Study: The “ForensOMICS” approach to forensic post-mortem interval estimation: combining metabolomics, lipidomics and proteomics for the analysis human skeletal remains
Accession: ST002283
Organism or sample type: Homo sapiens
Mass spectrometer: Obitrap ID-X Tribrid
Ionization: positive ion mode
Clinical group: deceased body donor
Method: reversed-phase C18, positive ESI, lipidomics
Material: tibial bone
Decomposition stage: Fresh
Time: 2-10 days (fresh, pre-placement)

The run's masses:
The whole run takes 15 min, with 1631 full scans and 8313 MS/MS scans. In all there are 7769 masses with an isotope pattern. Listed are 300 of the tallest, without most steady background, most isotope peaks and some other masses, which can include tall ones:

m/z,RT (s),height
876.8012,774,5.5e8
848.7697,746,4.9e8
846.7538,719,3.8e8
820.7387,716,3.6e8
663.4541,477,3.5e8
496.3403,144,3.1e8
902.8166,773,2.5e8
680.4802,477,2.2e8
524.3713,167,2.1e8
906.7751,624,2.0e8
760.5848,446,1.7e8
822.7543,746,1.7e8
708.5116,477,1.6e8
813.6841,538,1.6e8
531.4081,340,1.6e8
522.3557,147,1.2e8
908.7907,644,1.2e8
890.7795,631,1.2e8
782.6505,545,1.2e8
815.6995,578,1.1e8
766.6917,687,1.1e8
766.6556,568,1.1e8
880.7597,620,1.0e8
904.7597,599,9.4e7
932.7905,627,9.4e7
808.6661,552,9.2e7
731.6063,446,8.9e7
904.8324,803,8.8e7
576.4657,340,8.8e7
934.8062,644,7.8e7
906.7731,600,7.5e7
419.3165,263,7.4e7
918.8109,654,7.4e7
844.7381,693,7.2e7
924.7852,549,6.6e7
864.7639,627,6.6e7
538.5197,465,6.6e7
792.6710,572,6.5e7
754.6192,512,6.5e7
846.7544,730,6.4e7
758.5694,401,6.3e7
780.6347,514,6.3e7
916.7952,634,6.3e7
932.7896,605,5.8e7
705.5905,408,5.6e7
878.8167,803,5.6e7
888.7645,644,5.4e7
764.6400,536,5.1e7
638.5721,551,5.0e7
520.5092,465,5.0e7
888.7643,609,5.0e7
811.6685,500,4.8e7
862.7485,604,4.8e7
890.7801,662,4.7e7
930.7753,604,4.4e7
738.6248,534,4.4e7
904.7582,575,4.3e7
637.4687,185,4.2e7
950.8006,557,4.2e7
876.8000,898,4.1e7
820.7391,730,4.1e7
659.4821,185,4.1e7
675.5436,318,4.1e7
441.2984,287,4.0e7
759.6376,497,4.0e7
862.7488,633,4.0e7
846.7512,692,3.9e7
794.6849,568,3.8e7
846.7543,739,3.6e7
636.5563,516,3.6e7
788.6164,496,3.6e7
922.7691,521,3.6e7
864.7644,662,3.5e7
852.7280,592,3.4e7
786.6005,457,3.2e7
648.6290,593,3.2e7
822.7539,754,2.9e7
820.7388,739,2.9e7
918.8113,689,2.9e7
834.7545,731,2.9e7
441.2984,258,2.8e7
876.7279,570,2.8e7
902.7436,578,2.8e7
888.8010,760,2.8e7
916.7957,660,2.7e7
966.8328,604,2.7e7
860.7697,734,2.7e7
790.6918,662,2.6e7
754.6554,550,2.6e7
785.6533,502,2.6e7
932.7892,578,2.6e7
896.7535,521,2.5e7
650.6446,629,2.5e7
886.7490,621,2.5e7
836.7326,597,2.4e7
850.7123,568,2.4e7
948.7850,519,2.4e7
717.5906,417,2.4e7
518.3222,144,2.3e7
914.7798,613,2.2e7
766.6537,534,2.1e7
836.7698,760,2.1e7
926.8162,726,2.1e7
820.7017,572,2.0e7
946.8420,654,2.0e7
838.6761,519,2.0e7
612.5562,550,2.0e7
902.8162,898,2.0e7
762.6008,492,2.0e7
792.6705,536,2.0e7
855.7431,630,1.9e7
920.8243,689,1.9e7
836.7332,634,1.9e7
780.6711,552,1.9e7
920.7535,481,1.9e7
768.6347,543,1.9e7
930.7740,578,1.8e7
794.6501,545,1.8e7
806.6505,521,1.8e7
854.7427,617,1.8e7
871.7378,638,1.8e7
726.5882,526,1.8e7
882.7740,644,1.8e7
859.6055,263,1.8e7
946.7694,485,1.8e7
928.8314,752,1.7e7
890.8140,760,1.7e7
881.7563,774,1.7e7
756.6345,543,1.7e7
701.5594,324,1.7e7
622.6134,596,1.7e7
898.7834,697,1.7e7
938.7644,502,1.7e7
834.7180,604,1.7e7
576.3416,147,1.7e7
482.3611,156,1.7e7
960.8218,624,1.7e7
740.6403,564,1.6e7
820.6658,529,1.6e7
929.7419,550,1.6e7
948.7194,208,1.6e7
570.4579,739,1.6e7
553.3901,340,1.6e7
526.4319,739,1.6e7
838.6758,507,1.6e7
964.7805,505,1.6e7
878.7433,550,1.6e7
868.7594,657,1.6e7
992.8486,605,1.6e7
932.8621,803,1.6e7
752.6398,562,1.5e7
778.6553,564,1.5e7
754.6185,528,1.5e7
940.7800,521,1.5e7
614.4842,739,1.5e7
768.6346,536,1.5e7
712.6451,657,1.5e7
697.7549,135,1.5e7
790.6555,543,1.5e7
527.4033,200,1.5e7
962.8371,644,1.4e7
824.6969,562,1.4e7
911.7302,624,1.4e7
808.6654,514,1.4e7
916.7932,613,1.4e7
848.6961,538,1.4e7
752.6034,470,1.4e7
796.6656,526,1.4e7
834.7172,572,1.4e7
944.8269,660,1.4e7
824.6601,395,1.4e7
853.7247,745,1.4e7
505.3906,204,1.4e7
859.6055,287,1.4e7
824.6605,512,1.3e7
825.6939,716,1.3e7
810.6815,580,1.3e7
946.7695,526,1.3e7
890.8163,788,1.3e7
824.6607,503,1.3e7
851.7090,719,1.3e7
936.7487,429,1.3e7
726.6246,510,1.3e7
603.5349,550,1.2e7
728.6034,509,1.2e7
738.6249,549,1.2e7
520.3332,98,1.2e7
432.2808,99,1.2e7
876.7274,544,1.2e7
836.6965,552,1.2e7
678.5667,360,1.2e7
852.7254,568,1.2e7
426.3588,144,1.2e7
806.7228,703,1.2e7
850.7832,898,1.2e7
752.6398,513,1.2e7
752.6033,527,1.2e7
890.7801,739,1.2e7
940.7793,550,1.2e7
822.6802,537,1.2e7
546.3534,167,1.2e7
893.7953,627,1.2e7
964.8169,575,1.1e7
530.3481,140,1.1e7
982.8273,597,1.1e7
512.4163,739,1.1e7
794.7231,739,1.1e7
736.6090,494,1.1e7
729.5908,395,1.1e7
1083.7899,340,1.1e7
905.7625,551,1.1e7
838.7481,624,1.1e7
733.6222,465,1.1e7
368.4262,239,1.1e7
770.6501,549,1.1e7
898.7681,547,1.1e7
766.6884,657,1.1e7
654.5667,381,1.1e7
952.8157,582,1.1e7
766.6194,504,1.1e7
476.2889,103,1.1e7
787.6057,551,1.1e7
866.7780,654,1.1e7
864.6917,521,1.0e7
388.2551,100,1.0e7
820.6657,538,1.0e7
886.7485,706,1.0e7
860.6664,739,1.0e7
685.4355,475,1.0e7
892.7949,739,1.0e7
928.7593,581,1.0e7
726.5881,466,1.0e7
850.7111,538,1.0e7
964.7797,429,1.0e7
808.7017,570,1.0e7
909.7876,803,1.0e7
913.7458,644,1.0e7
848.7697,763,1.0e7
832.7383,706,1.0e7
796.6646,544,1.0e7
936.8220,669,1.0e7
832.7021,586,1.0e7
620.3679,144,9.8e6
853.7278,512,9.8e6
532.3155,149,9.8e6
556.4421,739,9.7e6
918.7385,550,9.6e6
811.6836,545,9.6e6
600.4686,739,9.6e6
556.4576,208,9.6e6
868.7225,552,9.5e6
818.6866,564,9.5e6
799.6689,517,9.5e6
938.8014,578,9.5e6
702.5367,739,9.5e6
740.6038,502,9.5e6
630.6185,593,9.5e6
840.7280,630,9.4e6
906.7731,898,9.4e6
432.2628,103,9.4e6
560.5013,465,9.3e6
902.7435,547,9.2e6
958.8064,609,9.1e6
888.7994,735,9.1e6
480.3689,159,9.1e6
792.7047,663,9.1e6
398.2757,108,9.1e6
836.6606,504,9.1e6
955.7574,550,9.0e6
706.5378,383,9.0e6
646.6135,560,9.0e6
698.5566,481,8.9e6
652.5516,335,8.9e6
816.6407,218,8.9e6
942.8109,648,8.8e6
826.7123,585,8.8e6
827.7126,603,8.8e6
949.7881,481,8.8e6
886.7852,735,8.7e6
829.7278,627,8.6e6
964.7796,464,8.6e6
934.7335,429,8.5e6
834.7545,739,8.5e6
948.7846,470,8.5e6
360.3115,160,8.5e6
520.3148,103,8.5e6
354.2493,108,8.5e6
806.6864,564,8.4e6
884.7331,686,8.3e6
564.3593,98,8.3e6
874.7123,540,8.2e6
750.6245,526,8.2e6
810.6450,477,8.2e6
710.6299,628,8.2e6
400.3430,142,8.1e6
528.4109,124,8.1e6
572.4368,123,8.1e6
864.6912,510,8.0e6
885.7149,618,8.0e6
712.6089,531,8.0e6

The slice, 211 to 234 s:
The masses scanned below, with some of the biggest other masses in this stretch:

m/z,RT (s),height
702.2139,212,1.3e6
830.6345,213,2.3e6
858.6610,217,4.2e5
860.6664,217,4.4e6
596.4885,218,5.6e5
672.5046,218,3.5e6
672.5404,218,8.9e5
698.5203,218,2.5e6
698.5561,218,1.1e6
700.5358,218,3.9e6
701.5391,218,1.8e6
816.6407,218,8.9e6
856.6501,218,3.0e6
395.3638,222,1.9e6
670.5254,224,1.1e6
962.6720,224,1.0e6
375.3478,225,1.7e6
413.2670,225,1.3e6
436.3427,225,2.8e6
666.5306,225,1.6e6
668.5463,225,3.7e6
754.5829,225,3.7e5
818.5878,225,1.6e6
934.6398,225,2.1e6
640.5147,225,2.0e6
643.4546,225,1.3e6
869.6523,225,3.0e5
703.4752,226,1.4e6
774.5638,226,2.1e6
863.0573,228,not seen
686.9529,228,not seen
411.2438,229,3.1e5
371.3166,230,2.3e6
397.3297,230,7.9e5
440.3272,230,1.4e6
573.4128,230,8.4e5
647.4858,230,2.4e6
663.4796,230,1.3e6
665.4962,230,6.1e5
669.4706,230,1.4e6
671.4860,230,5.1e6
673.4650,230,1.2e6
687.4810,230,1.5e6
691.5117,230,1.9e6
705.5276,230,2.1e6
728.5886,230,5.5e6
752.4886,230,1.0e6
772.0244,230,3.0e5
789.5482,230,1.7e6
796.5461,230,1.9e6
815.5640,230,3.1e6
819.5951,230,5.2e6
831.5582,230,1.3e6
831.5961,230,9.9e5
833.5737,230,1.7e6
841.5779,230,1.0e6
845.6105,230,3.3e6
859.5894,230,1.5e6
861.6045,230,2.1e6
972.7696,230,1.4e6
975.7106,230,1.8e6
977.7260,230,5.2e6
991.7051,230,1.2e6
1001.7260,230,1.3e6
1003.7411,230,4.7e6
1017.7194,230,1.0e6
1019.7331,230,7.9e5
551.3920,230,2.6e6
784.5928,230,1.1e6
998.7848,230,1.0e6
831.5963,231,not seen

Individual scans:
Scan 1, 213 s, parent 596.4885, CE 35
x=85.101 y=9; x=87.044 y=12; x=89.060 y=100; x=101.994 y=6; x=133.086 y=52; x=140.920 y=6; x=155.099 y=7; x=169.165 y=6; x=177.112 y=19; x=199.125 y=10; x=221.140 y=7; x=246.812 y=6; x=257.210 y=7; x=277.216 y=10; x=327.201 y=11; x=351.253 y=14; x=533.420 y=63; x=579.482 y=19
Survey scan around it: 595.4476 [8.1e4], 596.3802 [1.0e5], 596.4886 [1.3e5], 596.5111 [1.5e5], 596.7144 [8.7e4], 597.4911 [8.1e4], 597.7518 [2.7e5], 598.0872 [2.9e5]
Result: Ion formula probably C35H66NO6+. The call may need more than this one scan. Estimated probability 0.63. The spectrum may be mixed.

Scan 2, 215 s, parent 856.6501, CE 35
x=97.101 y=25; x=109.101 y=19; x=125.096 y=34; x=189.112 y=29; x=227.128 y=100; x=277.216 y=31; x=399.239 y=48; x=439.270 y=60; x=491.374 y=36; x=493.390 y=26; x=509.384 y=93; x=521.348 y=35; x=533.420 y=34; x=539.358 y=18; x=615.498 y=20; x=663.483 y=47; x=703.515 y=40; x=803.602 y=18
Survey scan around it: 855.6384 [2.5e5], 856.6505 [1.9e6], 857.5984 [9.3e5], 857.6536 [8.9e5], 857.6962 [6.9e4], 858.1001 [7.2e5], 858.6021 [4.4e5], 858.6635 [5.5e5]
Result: Ion formula probably C48H90NO11+.

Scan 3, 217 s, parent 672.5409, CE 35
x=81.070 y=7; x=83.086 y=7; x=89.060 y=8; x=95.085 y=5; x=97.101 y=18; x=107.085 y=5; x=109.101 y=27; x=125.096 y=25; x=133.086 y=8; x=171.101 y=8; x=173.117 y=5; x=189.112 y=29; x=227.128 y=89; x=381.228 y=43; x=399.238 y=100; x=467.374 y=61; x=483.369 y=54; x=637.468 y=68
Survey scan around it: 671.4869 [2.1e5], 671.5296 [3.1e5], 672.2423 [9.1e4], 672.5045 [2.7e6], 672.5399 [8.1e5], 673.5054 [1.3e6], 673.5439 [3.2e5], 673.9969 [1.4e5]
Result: Ion formula probably C38H74NO8+. The call may need more than this one scan. Estimated probability 0.78. The spectrum may be mixed.
Structure candidates for C38H70O8 [M+NH4]+, most likely first: 16% CCCCCCCCCCCCCCCCCCc1ccc(OCCOCCOCCOCCOCCOCCOCCO)cc1 | 84% not listed

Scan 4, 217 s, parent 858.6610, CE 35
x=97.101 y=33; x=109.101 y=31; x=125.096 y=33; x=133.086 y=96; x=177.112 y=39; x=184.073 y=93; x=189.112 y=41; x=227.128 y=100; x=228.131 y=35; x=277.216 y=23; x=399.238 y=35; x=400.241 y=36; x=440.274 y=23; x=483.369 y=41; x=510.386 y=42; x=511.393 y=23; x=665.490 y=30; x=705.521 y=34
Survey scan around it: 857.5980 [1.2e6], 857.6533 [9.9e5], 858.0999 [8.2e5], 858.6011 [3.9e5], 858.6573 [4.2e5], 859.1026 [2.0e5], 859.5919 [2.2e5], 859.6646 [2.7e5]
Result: By mass alone: 125.096 C8H13O+, 109.101 C8H13+, 97.101 C7H13+. The spectrum may be mixed.

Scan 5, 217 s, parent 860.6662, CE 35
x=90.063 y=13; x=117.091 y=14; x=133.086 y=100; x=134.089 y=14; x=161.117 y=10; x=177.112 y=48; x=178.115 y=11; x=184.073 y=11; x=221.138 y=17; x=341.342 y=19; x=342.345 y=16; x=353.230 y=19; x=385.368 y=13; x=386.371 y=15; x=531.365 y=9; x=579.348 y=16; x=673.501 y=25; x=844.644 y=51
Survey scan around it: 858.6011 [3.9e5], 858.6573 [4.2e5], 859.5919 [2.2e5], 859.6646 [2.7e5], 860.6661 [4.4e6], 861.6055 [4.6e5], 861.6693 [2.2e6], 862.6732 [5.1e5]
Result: Tentatively CCCCCCCCCCCCCCCCCCOCCOCCOCCOCCOCCOCCOCCOCCOCCOCCOCCOCCOCCO or a related isomer (C44H90O14, [M+NH4]+). Estimated probability 0.53.

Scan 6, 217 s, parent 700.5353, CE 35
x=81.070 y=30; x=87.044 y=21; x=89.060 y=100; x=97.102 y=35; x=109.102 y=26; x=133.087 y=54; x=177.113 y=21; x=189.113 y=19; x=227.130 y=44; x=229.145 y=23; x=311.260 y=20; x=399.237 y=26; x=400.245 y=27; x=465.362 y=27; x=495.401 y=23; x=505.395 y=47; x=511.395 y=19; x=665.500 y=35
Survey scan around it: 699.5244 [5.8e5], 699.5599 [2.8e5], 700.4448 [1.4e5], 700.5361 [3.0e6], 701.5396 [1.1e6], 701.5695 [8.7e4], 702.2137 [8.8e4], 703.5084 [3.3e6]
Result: By mass alone: 109.102 C8H13+, 97.102 C7H13+, 89.060 C4H9O2+, 87.044 C4H7O2+, 81.070 C6H9+. Possible markers: 89.060 (polyethylene glycol unit).

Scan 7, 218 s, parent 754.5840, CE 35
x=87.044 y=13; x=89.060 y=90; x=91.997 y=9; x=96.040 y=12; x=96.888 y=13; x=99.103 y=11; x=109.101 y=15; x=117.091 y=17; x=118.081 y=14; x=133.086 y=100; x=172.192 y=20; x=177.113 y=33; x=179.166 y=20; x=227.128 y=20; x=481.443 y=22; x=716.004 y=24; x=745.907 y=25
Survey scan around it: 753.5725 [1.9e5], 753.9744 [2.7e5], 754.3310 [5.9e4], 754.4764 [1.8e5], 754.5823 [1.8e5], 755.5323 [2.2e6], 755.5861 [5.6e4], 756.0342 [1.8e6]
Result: By mass alone: 117.091 C6H13O2+, 109.101 C8H13+, 89.060 C4H9O2+, 87.044 C4H7O2+. Possible markers: 89.060 (polyethylene glycol unit). The spectrum may be mixed.

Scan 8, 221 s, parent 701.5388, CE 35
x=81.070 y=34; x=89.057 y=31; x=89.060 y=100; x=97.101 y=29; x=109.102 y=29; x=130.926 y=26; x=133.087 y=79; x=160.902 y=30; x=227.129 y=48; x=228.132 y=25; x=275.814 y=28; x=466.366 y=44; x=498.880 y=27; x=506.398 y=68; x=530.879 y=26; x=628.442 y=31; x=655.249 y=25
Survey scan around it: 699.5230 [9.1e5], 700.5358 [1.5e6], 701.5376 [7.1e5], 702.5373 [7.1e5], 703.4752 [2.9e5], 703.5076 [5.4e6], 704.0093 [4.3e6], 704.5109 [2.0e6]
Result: By mass alone: 109.102 C8H13+, 97.101 C7H13+, 89.060 C4H9O2+, 81.070 C6H9+. Possible markers: 89.060 (polyethylene glycol unit).

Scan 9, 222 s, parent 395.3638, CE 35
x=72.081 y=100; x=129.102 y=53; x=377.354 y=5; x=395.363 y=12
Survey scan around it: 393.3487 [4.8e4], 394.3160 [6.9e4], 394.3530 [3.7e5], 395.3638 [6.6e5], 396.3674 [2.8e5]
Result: The ion is best explained as C24H47N2O2+.

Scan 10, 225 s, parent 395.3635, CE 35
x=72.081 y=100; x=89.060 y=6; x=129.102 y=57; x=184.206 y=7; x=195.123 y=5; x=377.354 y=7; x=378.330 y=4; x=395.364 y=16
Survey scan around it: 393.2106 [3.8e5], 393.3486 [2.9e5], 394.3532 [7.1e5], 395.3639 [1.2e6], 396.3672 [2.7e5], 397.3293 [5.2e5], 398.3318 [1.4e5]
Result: Formula C24H46N2O2 ([M+H]+), rings plus double bonds: 3. No structure assigned.

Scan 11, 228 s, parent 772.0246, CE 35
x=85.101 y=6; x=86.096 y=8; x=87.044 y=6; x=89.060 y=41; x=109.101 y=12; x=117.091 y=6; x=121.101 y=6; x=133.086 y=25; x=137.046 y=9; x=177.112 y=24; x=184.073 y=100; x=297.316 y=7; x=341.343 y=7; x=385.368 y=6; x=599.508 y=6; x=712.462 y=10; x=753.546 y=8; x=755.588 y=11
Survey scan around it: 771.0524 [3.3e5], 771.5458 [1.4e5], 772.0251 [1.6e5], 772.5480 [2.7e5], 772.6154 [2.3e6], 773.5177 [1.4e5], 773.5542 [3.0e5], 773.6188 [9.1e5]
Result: By mass alone: 109.101 C8H13+, 89.060 C4H9O2+, 87.044 C4H7O2+, 86.096 C5H12N+, 85.101 C6H13+. Possible markers: 89.060 (polyethylene glycol unit). The spectrum may be mixed.

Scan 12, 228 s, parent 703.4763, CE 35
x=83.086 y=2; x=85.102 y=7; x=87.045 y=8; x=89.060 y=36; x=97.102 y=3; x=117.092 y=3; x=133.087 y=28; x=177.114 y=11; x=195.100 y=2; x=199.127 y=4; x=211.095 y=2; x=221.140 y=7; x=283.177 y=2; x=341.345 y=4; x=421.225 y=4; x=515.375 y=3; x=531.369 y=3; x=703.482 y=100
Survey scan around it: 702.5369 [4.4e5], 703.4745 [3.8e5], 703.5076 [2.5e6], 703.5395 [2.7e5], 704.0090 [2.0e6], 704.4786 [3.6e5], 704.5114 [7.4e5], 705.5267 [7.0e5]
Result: By mass alone: 97.102 C7H13+, 89.060 C4H9O2+, 87.045 C4H7O2+, 85.102 C6H13+, 83.086 C6H11+. Possible markers: 89.060 (polyethylene glycol unit). The spectrum may be mixed.

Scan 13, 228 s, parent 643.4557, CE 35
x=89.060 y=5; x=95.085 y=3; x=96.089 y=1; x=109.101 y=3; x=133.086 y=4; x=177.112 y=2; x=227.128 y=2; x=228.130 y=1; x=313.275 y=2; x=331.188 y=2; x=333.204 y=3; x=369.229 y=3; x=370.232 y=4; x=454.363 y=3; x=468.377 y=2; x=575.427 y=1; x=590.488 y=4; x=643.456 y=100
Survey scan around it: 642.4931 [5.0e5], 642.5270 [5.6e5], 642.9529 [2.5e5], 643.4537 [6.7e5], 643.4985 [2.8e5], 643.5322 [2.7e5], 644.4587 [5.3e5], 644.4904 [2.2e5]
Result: Ion formula probably C37H64NaO7+. Estimated probability 0.58. The spectrum may be mixed.
Structure candidates for C37H64O7 [M+Na]+, most likely first: 8% CCCCCCCCCCC(OC(C)=O)C1CCC(C2CCC(C(O)CCCCCCCCCCC3=CC(C)OC3=O)O2)O1 | 5% guanacone, CCCCCCCCCCC(O)C1CCC(C2CCC(C(O)CCCCC(=O)CCCCCCCC3=CC(C)OC3=O)O2)O1 | 4% CCCCCCCCCCC(O)C1CCC(C2CCC(C(O)CCCCCCCCCCC(=O)CC3=CC(C)OC3=O)O2)O1 | 3% Mosinone A, CCCCCCCCCCC=CCCC(O)C1CCC(C(O)CCCCCC(=O)CCCCC2CC(CC(C)=O)C(=O)O2)O1 | 80% not listed

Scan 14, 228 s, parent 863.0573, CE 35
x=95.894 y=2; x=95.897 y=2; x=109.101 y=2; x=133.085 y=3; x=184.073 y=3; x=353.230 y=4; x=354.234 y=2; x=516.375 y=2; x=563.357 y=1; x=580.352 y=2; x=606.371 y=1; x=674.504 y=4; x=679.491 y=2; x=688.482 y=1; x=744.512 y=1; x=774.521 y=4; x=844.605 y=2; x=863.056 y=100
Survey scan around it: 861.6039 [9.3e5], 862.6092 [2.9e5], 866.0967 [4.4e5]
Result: By mass alone: 109.101 C8H13+.

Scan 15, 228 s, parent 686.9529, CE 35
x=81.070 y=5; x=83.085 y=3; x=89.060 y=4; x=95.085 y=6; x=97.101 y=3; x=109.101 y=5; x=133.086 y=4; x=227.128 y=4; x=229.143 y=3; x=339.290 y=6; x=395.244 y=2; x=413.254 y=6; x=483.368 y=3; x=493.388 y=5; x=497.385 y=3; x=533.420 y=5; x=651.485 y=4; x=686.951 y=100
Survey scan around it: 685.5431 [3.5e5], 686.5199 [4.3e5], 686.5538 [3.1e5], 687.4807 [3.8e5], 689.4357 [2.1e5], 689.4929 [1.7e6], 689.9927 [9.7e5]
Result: By mass alone: 109.101 C8H13+, 95.085 C7H11+, 89.060 C4H9O2+, 83.085 C6H11+, 81.070 C6H9+. Possible markers: 89.060 (polyethylene glycol unit).

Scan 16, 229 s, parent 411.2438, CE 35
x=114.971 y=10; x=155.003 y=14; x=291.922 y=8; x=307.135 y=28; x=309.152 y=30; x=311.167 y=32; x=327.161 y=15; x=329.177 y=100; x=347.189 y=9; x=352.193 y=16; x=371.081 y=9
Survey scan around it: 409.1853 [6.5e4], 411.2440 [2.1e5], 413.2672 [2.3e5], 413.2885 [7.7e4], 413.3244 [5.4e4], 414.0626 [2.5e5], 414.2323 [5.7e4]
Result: Ranked ion formulas (unconfirmed): C28H31N2O+ 0.37.

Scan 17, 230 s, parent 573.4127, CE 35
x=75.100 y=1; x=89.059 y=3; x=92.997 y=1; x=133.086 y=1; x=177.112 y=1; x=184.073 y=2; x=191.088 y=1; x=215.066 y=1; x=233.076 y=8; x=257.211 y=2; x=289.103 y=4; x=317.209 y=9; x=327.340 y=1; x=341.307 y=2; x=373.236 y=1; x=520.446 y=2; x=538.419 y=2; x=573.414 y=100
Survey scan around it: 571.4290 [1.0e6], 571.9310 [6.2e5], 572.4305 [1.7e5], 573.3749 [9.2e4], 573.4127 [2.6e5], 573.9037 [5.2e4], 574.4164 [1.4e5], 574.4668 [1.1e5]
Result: By mass alone: 89.059 C4H9O2+. Possible markers: 89.059 (polyethylene glycol unit).

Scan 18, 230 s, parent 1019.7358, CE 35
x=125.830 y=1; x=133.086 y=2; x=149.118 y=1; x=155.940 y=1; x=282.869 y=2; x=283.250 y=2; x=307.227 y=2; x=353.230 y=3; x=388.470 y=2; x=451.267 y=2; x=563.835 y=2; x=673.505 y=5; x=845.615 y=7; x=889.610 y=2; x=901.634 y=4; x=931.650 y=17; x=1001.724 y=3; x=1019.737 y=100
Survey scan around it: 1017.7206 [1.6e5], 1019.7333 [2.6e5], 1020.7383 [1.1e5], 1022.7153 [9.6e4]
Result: Mass differences fit H2O to 1001.724. Ion formula probably C58H105N2O8P2+. This ion alone may not settle the call.

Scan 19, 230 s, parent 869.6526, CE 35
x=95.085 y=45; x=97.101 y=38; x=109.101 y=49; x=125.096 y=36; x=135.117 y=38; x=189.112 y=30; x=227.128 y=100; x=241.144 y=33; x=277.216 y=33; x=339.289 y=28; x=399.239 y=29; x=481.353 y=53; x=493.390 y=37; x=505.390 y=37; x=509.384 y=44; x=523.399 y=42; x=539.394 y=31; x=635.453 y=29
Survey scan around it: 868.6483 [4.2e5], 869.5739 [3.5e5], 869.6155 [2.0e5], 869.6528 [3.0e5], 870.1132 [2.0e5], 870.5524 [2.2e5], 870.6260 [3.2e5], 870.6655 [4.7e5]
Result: By mass alone: 135.117 C10H15+, 125.096 C8H13O+, 109.101 C8H13+, 97.101 C7H13+, 95.085 C7H11+. The spectrum may be mixed.

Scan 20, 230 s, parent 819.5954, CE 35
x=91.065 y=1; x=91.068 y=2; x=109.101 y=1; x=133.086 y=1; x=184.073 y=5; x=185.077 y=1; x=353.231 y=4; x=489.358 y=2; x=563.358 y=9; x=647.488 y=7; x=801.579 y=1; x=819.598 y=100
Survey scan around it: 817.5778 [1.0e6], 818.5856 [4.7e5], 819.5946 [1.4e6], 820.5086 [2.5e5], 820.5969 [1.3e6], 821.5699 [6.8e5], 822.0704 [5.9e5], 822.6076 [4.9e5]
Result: By mass alone: 109.101 C8H13+.

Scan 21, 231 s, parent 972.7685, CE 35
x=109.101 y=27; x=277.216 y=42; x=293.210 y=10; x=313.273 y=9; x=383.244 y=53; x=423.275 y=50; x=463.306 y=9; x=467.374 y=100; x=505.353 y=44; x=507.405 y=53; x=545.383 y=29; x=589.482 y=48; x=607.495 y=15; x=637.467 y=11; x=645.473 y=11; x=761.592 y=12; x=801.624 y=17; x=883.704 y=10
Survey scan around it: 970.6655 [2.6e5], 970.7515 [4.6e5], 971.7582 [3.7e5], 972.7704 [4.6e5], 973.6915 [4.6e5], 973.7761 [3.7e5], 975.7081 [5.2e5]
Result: By mass alone: 109.101 C8H13+.

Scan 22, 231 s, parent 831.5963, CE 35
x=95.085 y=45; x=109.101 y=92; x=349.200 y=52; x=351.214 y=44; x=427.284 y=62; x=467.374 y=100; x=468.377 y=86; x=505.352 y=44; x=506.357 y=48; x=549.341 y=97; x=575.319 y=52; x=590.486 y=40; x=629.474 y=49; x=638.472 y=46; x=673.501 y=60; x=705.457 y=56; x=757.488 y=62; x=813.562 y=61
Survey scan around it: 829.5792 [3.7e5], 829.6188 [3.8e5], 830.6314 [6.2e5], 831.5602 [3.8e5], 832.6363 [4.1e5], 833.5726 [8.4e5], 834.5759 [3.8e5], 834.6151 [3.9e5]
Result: By mass alone: 109.101 C8H13+, 95.085 C7H11+.

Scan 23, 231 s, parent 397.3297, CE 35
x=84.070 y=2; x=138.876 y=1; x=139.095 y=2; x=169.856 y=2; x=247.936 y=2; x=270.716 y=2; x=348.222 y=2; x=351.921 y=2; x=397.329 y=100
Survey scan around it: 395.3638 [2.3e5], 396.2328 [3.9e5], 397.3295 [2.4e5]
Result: Ion formula probably C22H46NaO4+. This ion alone may not settle the call.

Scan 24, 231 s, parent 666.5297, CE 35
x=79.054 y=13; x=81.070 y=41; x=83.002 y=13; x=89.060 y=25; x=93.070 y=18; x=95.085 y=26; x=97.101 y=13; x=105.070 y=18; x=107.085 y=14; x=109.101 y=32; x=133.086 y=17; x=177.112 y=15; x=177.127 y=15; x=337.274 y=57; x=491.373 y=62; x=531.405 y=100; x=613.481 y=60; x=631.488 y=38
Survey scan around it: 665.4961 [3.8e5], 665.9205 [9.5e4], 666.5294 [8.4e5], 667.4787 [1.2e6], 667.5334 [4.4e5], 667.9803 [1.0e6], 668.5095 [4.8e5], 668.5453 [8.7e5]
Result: Ion formula probably C39H72NO7+. Estimated probability 0.69.

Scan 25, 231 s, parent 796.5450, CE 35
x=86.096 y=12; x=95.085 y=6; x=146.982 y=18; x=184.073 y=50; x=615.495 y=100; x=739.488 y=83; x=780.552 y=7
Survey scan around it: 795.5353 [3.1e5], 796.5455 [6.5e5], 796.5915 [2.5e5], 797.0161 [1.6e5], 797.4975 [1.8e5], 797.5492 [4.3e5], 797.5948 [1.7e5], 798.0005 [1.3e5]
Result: Tentatively the lipid PC 34:2;O (C42H80NO9P, [M+Na]+). The call may need more than this one scan. Estimated probability 0.53.

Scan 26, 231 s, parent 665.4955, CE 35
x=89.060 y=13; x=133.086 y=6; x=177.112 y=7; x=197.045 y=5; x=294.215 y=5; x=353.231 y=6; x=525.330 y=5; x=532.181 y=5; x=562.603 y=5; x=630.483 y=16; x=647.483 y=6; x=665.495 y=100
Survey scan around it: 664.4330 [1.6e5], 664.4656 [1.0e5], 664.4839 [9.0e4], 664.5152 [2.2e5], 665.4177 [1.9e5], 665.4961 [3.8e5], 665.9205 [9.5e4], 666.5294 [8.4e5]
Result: Mass differences fit H2O to 647.483. Ion formula probably C37H70NaO8+. The call may need more than this one scan. Estimated probability 0.71.

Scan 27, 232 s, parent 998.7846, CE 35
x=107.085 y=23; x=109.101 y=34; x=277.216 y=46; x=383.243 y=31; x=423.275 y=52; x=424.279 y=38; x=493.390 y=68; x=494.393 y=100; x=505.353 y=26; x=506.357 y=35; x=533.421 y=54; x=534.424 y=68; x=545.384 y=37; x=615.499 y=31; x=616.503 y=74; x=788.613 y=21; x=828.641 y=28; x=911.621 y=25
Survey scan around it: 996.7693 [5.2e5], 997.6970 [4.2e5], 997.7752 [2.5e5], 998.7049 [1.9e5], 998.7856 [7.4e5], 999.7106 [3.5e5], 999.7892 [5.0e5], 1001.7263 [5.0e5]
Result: By mass alone: 109.101 C8H13+, 107.085 C8H11+.

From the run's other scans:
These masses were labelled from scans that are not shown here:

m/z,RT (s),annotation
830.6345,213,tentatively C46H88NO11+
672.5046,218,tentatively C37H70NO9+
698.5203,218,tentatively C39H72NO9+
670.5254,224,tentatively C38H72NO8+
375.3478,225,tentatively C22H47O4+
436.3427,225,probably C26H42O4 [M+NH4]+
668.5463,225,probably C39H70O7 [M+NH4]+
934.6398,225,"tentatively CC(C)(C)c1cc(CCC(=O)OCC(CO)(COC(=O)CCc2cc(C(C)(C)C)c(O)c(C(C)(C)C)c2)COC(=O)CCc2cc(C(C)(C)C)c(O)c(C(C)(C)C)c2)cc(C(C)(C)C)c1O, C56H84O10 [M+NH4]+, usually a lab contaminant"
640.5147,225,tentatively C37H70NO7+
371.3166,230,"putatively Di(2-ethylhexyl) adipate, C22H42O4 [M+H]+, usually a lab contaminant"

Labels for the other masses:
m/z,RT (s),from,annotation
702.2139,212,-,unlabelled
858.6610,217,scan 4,unlabelled
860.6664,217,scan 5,"tentatively CCCCCCCCCCCCCCCCCCOCCOCCOCCOCCOCCOCCOCCOCCOCCOCCOCCOCCOCCO or an isomer, C44H90O14 [M+NH4]+, usually a lab contaminant"
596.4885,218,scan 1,tentatively C35H66NO6+ (the spectrum may be mixed)
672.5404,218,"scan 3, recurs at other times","tentatively C38H74NO8+ (the spectrum may be mixed) (perhaps background, or a peak's tail)"
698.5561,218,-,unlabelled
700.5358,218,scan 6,unlabelled
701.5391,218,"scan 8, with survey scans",probably an isotope peak of 700.5358
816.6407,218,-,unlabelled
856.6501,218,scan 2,tentatively C48H90NO11+
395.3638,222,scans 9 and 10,probably C24H46N2O2 [M+H]+
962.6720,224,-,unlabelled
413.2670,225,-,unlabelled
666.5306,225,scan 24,tentatively C39H72NO7+
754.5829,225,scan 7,unlabelled
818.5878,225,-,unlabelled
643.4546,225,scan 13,tentatively C37H64NaO7+ (the spectrum may be mixed)
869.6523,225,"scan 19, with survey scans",probably an isotope peak of 868.6486
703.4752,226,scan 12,unlabelled
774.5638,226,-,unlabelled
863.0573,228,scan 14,unlabelled
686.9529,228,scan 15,unlabelled
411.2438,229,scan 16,unlabelled
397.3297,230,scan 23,tentatively C22H46NaO4+
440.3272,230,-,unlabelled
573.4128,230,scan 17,unlabelled
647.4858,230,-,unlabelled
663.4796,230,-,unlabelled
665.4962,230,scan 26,tentatively C37H70NaO8+
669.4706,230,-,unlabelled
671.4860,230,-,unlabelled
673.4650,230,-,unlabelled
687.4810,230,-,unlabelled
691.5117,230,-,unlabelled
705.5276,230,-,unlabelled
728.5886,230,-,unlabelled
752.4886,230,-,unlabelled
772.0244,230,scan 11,unlabelled
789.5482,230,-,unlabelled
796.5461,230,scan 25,"tentatively PC 34:2;O, C42H80NO9P [M+Na]+"
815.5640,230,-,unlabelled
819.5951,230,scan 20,unlabelled
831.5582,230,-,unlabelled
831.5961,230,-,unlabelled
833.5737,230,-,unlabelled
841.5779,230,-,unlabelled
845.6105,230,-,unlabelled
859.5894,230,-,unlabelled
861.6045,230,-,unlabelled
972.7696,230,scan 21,unlabelled
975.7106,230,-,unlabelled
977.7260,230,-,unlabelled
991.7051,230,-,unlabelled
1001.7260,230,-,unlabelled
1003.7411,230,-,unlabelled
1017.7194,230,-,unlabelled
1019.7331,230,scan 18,tentatively C58H105N2O8P2+
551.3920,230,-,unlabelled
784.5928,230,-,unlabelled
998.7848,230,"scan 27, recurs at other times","unlabelled (perhaps background, or a peak's tail)"
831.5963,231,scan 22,unlabelled